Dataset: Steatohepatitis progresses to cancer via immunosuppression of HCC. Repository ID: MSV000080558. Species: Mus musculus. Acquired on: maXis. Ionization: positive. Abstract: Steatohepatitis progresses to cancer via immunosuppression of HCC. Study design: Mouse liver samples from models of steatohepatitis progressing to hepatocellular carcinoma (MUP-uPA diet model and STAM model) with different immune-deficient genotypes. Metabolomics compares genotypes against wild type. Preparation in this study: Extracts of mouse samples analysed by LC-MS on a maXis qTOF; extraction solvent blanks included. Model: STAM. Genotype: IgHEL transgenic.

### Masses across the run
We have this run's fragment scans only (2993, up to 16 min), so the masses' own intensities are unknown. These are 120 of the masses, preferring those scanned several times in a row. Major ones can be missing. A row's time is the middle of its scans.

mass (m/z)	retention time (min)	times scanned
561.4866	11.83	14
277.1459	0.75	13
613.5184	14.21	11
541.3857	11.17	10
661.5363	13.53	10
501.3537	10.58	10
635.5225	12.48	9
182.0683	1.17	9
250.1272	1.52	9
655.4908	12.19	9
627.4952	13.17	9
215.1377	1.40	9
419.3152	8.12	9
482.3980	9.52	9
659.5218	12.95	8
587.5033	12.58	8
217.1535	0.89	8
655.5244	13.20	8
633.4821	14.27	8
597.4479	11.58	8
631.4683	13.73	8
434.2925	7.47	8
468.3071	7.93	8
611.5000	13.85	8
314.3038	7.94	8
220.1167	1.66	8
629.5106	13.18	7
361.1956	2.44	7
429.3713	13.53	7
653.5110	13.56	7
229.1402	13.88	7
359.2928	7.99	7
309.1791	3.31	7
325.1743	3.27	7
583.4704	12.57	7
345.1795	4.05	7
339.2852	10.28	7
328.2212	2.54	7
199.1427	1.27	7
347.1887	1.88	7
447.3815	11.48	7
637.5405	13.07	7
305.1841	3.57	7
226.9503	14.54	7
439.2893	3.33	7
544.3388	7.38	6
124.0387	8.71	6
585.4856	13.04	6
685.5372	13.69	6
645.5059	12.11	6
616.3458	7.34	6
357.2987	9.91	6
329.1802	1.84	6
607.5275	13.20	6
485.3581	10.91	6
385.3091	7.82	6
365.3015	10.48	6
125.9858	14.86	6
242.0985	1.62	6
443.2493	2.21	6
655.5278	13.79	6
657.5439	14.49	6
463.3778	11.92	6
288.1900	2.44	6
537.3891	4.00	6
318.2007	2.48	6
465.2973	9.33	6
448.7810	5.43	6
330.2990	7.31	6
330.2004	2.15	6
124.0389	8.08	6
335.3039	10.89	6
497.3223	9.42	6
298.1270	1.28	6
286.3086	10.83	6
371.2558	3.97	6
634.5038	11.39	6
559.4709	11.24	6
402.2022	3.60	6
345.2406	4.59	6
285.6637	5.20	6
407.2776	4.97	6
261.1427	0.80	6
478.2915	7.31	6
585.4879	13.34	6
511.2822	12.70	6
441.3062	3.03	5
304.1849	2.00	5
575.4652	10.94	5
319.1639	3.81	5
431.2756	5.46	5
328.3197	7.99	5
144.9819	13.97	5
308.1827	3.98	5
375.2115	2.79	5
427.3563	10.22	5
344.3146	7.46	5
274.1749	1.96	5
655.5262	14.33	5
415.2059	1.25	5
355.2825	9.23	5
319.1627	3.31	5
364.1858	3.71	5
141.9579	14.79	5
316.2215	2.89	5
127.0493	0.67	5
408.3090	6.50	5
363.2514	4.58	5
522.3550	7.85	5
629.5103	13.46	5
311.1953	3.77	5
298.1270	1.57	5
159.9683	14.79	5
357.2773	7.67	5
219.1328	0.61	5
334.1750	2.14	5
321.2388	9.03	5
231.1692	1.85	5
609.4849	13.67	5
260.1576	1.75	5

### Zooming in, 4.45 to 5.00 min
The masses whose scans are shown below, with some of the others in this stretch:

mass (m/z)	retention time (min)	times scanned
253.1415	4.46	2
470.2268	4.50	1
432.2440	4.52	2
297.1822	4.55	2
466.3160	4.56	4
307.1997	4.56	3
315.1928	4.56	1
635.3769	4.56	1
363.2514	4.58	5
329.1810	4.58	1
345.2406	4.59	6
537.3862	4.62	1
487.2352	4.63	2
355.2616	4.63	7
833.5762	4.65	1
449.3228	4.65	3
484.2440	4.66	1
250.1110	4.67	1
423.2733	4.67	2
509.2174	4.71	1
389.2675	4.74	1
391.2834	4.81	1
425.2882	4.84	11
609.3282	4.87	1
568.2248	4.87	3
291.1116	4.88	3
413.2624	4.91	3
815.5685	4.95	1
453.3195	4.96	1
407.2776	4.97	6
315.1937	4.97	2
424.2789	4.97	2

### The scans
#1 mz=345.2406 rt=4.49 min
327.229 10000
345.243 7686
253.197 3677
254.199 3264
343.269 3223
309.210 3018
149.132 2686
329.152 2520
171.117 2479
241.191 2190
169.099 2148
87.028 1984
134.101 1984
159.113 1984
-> Tentative composition C22H33O3+. Some main peaks are unassigned, so the spectrum may be mixed.

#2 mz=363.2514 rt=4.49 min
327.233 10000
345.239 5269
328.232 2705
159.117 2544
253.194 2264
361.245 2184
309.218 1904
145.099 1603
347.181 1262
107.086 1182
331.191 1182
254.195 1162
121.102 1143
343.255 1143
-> Ion formula C22H35O4+; adduct and structure open. Estimated probability 0.99.
Fragment ions: 345.239 = C22H33O3+ (H2O lost); 327.233 = C22H31O2+ (2 H2O lost); 309.218 = C22H29O+ (3 H2O lost); 253.194 = C19H25+; 159.117 = C12H15+; 121.102 = C9H13+; 107.086 = C8H11+

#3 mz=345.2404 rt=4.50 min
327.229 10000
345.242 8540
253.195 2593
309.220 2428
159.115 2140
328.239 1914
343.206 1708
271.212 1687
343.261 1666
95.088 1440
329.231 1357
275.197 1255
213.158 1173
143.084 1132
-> Ion formula C22H33O3+; adduct and structure open. Estimated probability 0.98.
Fragment ions: 345.242 = precursor; 327.229 = C22H31O2+ (H2O lost); 309.220 = C22H29O+ (2 H2O lost); 275.197 = C18H27O2+ (C4H6O lost); 253.195 = C19H25+ (C3H8O3 lost); 143.084 = C11H11+

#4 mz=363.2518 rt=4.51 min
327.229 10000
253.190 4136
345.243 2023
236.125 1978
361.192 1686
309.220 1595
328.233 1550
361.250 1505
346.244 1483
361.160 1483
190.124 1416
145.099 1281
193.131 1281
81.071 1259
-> Ion formula C22H35O4+; adduct and structure open.

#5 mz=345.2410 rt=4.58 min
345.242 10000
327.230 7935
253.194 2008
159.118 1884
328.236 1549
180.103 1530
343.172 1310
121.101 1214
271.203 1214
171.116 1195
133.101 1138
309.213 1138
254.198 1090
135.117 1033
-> Ion formula C22H33O3+; adduct and structure open. Estimated probability 1.00.
Fragment ions: 345.242 = precursor; 327.230 = C22H31O2+ (H2O lost); 271.203 = C19H27O+ (C3H6O2 lost); 253.194 = C19H25+ (C3H8O3 lost); 171.116 = C13H15+ (C9H18O3 lost); 135.117 = C10H15+; 133.101 = C10H13+; 121.101 = C9H13+

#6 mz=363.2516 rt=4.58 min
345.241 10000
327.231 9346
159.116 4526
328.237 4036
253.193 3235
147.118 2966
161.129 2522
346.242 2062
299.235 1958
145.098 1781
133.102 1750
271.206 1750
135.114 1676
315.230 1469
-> Ion formula C22H35O4+; adduct and structure open. Estimated probability 1.00. Class: Steroids and steroid derivatives.
Fragment ions: 345.241 = C22H33O3+ (H2O lost); 327.231 = C22H31O2+ (2 H2O lost); 315.230 = C21H31O2+ (CH4O2 lost); 299.235 = C21H31O+ (CH2O2 + H2O lost); 271.206 = C19H27O+ (C3H8O3 lost); 253.193 = C19H25+; 159.116 = C12H15+

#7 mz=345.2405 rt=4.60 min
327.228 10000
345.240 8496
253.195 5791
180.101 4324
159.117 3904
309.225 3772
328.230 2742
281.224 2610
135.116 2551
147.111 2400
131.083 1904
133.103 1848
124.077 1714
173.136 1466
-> Likely formula C22H32O3 ([M+H]+, ion C22H33O3+).

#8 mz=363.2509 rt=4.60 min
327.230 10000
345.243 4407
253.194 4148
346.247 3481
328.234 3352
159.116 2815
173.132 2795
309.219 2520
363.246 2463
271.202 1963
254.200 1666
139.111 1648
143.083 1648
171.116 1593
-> Ion formula C22H35O4+; adduct and structure open. Estimated probability 0.98.
Fragment ions: 345.243 = C22H33O3+ (H2O lost); 327.230 = C22H31O2+ (2 H2O lost); 309.219 = C22H29O+ (3 H2O lost); 253.194 = C19H25+; 173.132 = C13H17+ (C9H18O4 lost); 171.116 = C13H15+ (C9H20O4 lost); 159.116 = C12H15+; 139.111 = C9H15O+

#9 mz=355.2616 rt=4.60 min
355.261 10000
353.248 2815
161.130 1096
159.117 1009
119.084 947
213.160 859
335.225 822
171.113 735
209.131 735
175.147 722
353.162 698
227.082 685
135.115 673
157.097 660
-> Tentative composition C24H35O2+.

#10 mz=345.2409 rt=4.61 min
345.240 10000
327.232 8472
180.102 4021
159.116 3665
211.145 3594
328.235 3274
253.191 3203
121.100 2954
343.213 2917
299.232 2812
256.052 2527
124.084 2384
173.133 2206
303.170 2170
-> Ion formula C22H33O3+; adduct and structure open. Some main peaks are unassigned, so the spectrum may be mixed.

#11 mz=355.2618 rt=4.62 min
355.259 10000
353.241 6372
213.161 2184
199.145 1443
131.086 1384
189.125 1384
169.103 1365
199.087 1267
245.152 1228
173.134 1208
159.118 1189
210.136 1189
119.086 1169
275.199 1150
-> Tentative composition C24H35O2+.

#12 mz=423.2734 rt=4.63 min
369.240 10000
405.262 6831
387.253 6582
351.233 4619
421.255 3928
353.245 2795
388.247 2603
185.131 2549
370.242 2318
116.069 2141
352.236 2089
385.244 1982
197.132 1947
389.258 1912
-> Ion formula C24H39O6+; adduct and structure open. Estimated probability 0.97. Class: Steroids and steroid derivatives.
Structure candidates for C24H38O6 [M+H]+, most likely first: CC(CCC(=O)O)C1CCC2C3C(O)CC4CC(O)CCC4(C)C3C(=O)C(O)C12C: 0.09; CC(CCC(=O)O)C1CCC2C3C(O)C(O)C4CC(O)CCC4(C)C3CC(=O)C12C (in silico): 0.04; other: 0.87
Fragment ions: 405.262 = C24H37O5+ (H2O lost); 387.253 = C24H35O4+ (2 H2O lost); 369.240 = C24H33O3+ (3 H2O lost); 351.233 = C24H31O2+; 197.132 = C15H17+; 185.131 = C14H17+

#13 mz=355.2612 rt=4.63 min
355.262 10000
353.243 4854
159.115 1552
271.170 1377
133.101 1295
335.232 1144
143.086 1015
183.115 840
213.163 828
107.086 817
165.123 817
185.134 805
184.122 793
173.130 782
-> Ion formula C24H35O2+; adduct and structure open.

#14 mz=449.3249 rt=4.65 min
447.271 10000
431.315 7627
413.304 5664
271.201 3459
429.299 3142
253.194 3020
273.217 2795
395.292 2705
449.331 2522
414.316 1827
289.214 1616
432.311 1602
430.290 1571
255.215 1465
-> Ion formula C27H45O5+; adduct and structure open.

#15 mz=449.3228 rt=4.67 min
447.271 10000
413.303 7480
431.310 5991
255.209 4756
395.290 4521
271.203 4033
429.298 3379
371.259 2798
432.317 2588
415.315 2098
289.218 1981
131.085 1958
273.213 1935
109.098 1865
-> Ion formula C27H45O5+; adduct and structure open. A better scan would help confirm this. Estimated probability 0.91.
Fragment ions: 431.310 = C27H43O4+ (H2O lost); 413.303 = C27H41O3+ (2 H2O lost); 395.290 = C27H39O2+ (3 H2O lost); 371.259 = C24H35O3+; 271.203 = C19H27O+ (C8H18O4 lost); 255.209 = C19H27+ (C8H18O5 lost); 131.085 = C10H11+

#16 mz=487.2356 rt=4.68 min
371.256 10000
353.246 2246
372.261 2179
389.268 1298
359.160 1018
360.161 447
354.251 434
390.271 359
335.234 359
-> Tentative composition C24H39O8S+. A better scan would help confirm this. Some main peaks are unassigned, so the spectrum may be mixed.

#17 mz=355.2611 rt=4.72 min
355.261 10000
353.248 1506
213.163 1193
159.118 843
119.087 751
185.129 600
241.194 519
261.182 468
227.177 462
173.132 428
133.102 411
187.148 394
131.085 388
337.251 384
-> Ion formula C24H35O2+; adduct and structure open.

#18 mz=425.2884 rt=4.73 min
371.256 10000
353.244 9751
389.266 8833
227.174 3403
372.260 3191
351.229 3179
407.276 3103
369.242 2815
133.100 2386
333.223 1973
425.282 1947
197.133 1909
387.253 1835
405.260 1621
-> Likely formula C24H40O6 ([M+H]+, ion C24H41O6+). Estimated probability 0.94. Class: Steroids and steroid derivatives.
Fragment ions: 407.276 = C24H39O5+ (H2O lost); 389.266 = C24H37O4+ (2 H2O lost); 371.256 = C24H35O3+ (3 H2O lost); 353.244 = C24H33O2+; 333.223 = C17H33O6+ (C7H8 lost); 197.133 = C15H17+; 133.100 = C10H13+

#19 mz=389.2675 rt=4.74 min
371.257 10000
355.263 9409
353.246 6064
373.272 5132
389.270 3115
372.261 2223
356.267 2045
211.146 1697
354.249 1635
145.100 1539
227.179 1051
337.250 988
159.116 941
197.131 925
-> Ion formula C24H37O4+; adduct and structure open. Possibly formed in the source.

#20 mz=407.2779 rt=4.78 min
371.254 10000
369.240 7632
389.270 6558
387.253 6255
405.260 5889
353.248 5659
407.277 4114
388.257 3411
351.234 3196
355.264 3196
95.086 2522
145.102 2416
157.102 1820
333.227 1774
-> Ion formula C24H39O5+; adduct and structure open.

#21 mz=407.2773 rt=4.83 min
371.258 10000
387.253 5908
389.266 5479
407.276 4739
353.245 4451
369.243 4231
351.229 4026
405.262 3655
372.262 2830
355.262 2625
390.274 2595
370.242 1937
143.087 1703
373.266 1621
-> Ion formula C24H39O5+; adduct and structure open.

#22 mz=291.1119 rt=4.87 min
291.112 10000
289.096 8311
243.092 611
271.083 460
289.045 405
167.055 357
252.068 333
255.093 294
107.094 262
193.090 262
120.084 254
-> Tentative composition C18H15N2O2+.

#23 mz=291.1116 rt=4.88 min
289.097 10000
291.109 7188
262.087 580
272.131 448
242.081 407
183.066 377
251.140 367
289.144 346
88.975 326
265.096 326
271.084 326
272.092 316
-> Tentative composition C18H15N2O2+.

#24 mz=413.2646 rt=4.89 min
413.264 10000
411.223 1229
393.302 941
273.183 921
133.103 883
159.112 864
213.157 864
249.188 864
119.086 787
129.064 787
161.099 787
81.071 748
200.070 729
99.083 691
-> Tentative composition C24H38NaO4+. A better scan would help confirm this.

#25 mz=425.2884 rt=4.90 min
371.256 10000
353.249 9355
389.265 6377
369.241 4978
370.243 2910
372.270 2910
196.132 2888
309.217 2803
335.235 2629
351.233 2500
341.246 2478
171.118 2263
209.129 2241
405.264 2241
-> [M+H]+ of C24H40O6; probably CC(CCC(=O)O)C1CCC2C3C(O)C(O)C4CC(O)CCC4(C)C3CC(O)C12C or a near isomer.

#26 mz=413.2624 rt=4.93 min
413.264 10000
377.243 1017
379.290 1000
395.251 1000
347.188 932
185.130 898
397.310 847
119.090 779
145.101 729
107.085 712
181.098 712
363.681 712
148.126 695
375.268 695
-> Tentative composition C24H38NaO4+. A better scan would help confirm this.

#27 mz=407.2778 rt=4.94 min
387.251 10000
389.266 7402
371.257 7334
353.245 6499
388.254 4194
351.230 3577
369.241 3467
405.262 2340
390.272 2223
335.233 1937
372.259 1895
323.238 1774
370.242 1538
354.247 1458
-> Ion formula C24H39O5+; adduct and structure open.

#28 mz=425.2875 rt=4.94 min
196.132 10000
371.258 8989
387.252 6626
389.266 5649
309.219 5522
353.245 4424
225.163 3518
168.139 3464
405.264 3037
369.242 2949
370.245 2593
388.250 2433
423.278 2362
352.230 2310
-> Ion formula C24H41O6+; adduct and structure open. A better scan would help confirm this.

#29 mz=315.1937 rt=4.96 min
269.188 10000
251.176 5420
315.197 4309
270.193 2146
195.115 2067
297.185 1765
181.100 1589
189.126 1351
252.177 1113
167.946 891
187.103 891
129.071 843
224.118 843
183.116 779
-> Likely formula C20H26O3 ([M+H]+, ion C20H27O3+). Estimated probability 0.80.
Fragment ions: 315.197 = precursor; 297.185 = C20H25O2+ (H2O lost); 269.188 = C19H25O+ (CH2O2 lost); 195.115 = C15H15+ (C5H12O3 lost); 189.126 = C13H17O+ (C7H10O2 lost); 183.116 = C14H15+ (C6H12O3 lost); 181.100 = C14H13+ (C6H14O3 lost); 129.071 = C10H9+ (C10H18O3 lost)

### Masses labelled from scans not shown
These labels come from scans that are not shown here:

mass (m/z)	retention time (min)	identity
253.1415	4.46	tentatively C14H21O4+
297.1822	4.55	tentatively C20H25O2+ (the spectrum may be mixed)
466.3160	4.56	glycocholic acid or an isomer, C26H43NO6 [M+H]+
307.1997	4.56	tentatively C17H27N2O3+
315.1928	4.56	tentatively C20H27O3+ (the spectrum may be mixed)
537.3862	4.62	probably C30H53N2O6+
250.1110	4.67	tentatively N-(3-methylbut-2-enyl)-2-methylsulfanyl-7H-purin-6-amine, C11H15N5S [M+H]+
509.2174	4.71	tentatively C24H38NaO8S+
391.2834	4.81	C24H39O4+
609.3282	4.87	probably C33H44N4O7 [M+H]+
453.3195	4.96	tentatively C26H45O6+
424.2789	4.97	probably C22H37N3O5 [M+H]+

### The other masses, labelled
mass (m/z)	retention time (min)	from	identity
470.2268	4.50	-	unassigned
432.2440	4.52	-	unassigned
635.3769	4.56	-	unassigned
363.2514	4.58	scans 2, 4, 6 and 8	C22H35O4+
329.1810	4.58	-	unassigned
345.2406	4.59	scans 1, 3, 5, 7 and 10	probably C22H32O3 [M+H]+
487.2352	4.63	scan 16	tentatively C24H39O8S+ (the spectrum may be mixed)
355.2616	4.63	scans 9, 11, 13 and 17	tentatively C24H35O2+
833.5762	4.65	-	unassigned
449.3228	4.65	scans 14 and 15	probably C27H45O5+
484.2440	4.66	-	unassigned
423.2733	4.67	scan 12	C24H39O6+
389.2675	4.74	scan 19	probably C24H37O4+
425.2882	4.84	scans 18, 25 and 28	likely CC(CCC(=O)O)C1CCC2C3C(O)C(O)C4CC(O)CCC4(C)C3CC(O)C12C or an isomer, C24H40O6 [M+H]+
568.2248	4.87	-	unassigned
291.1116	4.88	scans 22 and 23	tentatively C18H15N2O2+
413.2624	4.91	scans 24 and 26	tentatively C24H38NaO4+
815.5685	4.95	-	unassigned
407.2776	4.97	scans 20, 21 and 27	probably C24H39O5+
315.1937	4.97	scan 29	probably C20H26O3 [M+H]+